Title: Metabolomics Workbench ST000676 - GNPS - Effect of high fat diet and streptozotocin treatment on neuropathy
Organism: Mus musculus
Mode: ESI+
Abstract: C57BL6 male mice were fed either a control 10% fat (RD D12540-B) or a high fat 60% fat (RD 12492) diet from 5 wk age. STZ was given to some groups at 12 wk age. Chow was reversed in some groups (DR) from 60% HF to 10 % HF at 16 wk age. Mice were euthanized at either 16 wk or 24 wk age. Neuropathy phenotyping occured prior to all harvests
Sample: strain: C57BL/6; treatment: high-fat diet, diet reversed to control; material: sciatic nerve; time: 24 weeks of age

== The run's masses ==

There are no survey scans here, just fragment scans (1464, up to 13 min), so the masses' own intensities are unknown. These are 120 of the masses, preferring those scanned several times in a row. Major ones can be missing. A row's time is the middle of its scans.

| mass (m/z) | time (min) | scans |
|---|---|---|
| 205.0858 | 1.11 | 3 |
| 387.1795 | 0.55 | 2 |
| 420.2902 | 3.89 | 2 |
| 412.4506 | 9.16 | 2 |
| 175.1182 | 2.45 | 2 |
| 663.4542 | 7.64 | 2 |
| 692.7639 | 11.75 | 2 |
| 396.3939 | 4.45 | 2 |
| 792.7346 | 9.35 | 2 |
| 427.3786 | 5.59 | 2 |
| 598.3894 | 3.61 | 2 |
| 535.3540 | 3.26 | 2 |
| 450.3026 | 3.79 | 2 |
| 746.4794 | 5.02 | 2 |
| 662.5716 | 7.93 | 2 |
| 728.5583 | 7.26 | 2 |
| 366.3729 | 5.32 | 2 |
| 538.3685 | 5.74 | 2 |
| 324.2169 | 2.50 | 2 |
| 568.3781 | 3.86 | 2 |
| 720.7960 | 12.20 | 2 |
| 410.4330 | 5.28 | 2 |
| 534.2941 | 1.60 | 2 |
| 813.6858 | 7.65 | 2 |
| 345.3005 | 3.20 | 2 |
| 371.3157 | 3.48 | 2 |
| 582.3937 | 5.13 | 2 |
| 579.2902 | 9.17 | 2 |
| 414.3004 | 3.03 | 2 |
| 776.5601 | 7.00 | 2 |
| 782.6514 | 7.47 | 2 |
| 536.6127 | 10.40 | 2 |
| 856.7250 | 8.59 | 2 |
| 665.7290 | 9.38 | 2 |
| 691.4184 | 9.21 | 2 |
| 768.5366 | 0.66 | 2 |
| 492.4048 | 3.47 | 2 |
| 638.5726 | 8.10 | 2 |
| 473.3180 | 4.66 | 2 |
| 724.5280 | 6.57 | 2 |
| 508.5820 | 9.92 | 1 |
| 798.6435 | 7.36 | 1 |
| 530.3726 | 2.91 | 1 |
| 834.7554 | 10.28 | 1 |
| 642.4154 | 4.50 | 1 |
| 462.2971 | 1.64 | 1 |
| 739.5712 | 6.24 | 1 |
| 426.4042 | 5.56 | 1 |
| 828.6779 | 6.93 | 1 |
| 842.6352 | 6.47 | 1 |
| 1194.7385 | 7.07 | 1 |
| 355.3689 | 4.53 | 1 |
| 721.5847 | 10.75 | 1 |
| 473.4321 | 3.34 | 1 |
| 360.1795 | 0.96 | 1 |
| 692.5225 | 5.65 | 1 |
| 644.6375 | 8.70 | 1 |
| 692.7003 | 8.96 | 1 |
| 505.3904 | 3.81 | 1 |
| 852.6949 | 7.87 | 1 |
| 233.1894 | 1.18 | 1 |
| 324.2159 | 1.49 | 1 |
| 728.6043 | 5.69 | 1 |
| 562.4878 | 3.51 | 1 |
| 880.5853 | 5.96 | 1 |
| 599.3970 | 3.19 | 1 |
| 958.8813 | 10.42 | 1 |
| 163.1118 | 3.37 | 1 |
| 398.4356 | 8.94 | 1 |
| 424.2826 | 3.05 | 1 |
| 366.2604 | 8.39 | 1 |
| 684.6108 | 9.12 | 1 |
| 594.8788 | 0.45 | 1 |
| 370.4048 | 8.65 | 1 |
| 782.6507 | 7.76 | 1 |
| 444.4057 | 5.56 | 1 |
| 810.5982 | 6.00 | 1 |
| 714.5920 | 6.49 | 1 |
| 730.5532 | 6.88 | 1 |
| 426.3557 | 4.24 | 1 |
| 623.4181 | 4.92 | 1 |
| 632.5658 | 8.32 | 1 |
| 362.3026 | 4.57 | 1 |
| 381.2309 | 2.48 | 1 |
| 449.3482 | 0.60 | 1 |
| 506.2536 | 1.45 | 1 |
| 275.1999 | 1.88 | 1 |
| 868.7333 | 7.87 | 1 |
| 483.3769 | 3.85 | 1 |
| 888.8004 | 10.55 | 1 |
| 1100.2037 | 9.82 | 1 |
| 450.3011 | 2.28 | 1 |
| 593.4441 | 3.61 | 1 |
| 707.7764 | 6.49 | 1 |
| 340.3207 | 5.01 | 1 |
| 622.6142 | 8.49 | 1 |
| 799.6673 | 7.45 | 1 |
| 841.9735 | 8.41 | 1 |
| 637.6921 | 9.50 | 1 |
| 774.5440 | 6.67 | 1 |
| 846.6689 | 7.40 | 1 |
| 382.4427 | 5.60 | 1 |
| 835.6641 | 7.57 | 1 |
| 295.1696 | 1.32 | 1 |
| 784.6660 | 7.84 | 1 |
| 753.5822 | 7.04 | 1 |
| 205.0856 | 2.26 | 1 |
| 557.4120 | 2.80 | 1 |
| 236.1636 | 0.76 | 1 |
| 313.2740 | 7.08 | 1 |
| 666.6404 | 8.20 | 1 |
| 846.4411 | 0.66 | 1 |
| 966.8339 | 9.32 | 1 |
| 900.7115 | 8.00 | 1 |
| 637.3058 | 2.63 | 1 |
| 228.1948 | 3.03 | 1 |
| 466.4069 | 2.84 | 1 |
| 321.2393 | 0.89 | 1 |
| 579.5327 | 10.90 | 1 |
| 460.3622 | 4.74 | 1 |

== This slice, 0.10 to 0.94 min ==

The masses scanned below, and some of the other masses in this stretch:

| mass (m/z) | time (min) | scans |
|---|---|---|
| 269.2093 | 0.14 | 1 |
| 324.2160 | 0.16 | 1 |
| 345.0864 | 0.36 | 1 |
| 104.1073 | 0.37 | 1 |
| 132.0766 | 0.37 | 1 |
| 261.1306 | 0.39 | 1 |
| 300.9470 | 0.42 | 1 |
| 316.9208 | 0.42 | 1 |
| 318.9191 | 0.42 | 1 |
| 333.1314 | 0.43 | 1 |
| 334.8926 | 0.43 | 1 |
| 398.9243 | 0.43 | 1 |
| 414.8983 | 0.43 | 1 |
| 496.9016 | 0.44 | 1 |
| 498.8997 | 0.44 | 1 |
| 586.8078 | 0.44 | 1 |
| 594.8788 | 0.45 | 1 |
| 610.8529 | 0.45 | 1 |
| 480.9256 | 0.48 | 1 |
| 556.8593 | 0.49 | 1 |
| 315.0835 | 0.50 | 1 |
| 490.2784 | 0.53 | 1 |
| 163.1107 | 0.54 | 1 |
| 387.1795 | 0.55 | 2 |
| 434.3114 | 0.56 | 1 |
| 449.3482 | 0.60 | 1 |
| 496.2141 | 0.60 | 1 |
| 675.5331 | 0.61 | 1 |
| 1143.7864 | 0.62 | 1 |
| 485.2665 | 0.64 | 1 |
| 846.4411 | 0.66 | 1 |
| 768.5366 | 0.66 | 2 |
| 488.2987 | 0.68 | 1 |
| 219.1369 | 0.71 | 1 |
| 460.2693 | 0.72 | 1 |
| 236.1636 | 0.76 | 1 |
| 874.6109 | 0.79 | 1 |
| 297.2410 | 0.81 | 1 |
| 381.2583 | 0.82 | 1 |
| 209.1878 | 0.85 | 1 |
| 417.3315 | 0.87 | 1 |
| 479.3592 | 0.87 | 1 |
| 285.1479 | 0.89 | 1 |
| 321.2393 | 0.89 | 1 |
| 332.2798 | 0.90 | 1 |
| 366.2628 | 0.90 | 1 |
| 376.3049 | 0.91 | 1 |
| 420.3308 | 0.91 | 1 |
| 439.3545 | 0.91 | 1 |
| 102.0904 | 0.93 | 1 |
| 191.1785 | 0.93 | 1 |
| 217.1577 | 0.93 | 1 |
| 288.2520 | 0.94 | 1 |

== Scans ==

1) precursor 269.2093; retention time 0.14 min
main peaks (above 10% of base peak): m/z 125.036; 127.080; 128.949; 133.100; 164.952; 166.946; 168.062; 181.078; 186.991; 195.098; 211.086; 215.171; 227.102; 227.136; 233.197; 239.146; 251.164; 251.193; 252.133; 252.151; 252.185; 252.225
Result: Ion formula probably C16H29O3+. This scan alone may not settle the call.

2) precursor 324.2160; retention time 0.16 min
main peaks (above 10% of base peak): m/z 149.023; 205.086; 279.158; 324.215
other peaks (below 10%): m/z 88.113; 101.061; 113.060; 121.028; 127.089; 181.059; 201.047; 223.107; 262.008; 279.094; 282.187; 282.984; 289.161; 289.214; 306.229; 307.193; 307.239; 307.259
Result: Ion formula C18H30NO4+; adduct and structure open. This scan alone may not settle the call. (p = 0.96).
Annotated peaks: 324.215 C18H30NO4+ (precursor); 279.158 C16H23O4+ (C2H7N lost); 149.023 C8H5O3+

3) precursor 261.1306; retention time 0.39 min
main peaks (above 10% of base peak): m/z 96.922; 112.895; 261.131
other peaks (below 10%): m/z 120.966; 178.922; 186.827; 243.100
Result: Reads as inorganic or metal-containing ion. (p = 0.80)

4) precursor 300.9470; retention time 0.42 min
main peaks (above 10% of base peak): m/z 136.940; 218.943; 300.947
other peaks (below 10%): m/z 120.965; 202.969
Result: Reads as inorganic or metal-containing ion. (p = 0.80)

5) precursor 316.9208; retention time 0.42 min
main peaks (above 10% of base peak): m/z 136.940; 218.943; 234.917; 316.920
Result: Reads as salt cluster ion (C4H9O8PNaK2+). (p = 0.97)

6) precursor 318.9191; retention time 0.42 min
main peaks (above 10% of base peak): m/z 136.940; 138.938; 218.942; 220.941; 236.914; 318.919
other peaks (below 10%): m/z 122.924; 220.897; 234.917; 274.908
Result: Reads as inorganic or metal-containing ion. (p = 0.80)

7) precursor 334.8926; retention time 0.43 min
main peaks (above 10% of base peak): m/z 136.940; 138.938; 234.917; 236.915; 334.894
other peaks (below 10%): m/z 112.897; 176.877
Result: Reads as inorganic or metal-containing ion. (p = 0.80)

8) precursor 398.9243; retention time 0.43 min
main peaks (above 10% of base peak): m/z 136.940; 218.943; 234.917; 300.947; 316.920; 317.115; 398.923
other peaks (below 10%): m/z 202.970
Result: Reads as inorganic or metal-containing ion. (p = 0.80)

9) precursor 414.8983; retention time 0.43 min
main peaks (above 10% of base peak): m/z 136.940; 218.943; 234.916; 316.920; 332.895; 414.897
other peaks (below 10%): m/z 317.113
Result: Reads as inorganic or metal-containing ion. (p = 0.80)

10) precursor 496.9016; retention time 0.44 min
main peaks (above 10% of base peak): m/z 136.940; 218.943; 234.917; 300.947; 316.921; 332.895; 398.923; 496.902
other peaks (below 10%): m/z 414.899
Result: Reads as inorganic or metal-containing ion. (p = 0.80)

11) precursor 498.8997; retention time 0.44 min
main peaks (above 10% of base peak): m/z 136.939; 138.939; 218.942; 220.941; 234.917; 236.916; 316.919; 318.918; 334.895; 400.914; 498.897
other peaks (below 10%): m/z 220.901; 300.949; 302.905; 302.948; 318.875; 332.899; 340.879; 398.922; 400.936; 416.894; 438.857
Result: Reads as salt cluster ion. (p = 0.80)

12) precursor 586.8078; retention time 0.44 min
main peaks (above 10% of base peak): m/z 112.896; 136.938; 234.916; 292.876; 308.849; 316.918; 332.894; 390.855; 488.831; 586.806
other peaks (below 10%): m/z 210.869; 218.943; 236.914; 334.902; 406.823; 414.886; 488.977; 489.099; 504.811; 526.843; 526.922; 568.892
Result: Reads as inorganic or metal-containing ion. (p = 0.80)

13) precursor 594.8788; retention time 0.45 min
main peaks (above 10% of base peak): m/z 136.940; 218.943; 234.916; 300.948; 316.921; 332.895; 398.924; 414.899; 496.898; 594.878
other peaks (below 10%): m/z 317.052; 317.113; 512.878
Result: Reads as inorganic or metal-containing ion. (p = 0.80)

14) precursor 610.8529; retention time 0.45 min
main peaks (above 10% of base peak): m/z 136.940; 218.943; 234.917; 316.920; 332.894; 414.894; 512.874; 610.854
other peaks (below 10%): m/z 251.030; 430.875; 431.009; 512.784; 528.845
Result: Reads as inorganic or metal-containing ion. (p = 0.80)

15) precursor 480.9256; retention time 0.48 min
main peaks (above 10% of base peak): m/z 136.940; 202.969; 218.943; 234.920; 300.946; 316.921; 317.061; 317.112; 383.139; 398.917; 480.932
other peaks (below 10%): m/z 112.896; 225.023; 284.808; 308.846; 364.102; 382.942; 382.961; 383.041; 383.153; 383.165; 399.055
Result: Reads as inorganic or metal-containing ion. (p = 0.80)

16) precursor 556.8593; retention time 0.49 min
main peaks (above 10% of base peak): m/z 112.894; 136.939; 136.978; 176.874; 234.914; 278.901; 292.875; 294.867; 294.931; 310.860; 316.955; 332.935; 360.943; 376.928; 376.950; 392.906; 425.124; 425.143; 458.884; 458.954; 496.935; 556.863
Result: Reads as inorganic or metal-containing ion. This scan alone may not settle the call. (p = 0.54)

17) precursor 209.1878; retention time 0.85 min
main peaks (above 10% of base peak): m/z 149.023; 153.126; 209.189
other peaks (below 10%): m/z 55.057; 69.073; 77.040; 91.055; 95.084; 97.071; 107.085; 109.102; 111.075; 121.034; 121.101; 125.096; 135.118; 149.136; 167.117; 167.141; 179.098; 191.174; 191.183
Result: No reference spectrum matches. No formula scored well. Mass differences fit C3H6 to 167.141, C4H8 to 153.126. Low-mass fragments fit 107.085 C8H11+.

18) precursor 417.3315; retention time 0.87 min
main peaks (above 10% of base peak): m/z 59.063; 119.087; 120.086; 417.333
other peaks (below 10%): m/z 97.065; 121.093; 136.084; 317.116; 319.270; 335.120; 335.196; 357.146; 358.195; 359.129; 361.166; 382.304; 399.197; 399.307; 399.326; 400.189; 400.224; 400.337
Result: Ion formula probably C22H45N2O5+. This ion alone may not settle the call.

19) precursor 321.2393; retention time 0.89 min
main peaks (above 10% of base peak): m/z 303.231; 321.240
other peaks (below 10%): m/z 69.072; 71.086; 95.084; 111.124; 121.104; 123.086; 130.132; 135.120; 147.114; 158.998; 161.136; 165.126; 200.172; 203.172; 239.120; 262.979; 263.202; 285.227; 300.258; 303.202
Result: Ion formula C18H34NaO3+; adduct and structure open. This ion alone may not settle the call.

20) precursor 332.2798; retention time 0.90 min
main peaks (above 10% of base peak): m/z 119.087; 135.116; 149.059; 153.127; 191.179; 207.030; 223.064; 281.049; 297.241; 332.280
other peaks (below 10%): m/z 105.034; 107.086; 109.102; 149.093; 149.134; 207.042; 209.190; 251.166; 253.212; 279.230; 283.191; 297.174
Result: Ion formula probably C18H38NO4+. This scan alone may not settle the call.

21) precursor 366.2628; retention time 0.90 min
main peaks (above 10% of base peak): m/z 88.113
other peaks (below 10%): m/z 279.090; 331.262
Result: Ion formula probably C21H36NO4+. (p = 0.85).
Annotated peaks: 88.113 C5H14N+

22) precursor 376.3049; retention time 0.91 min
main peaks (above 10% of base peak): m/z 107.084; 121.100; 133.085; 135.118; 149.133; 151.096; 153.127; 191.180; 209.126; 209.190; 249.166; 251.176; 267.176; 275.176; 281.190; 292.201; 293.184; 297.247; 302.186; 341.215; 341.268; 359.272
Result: Ion formula probably C20H42NO5+. (p = 0.75).
Annotated peaks: 341.268 C20H37O4+ (H2O + NH3 lost); 191.180 C14H23+; 153.127 C10H17O+; 151.096 C6H15O4+; 149.133 C11H17+; 135.118 C10H15+; 121.100 C9H13+

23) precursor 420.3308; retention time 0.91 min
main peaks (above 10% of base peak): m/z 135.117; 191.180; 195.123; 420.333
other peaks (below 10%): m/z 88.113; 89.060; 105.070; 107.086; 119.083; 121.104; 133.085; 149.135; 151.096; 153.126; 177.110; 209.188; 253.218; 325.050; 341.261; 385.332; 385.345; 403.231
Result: Ion formula probably C22H46NO6+. (p = 0.82).
Annotated peaks: 420.333 C22H46NO6+ (precursor); 195.123 C8H19O5+; 191.180 C14H23+; 153.126 C10H17O+; 151.096 C6H15O4+; 135.117 C10H15+; 107.086 C8H11+; 105.070 C8H9+

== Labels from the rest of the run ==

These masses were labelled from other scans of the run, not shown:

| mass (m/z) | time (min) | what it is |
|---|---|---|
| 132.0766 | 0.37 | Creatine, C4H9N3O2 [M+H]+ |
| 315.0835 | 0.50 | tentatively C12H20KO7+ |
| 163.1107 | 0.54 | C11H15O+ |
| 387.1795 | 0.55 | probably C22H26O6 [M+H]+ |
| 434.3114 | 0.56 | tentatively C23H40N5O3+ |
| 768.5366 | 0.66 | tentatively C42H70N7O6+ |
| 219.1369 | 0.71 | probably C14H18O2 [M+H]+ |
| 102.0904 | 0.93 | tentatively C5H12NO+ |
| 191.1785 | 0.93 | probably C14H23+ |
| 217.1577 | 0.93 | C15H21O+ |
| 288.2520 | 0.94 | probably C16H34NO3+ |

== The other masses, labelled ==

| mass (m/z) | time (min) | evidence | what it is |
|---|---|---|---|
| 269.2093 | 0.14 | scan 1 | tentatively C16H29O3+ |
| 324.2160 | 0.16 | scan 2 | probably C18H30NO4+ |
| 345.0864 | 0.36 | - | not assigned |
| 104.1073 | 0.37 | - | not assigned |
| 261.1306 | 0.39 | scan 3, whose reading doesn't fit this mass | not assigned |
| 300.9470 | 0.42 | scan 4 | probably an inorganic or metal-containing ion |
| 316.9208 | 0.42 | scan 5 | probably a salt cluster ion |
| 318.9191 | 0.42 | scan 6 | probably an inorganic or metal-containing ion |
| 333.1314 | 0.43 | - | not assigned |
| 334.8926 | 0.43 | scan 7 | probably an inorganic or metal-containing ion |
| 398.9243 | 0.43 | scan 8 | probably an inorganic or metal-containing ion |
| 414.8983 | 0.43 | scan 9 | probably an inorganic or metal-containing ion |
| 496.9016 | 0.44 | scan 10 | probably an inorganic or metal-containing ion |
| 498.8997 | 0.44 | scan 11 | probably a salt cluster ion |
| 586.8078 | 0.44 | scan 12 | probably an inorganic or metal-containing ion |
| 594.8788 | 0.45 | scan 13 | probably an inorganic or metal-containing ion |
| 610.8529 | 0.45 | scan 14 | probably an inorganic or metal-containing ion |
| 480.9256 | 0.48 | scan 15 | probably an inorganic or metal-containing ion |
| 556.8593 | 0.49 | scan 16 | probably an inorganic or metal-containing ion |
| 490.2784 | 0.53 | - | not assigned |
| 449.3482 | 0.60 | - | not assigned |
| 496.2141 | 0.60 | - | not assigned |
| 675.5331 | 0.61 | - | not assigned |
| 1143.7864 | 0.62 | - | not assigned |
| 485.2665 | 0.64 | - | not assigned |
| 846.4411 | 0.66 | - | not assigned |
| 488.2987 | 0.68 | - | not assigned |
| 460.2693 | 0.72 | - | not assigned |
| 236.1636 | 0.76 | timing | probably [M+NH4]+ of the molecule that gives 219.1369 (C14H18O2) |
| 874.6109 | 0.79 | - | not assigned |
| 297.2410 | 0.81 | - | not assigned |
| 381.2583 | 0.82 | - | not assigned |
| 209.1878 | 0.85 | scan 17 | not assigned |
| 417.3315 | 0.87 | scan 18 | tentatively C22H45N2O5+ |
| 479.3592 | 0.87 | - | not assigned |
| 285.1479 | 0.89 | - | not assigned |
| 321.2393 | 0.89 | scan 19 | probably C18H34NaO3+ |
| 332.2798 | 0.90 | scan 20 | tentatively C18H38NO4+ |
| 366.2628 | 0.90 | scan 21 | tentatively C21H36NO4+ |
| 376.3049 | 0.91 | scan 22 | tentatively C20H42NO5+ |
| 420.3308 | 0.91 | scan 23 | tentatively C22H46NO6+ |
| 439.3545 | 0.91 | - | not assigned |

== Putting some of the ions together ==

- At 0.71 min, 2 masses probably come from one molecule, C14H18O2: 219.1369 [M+H]+ and 236.1636 [M+NH4]+.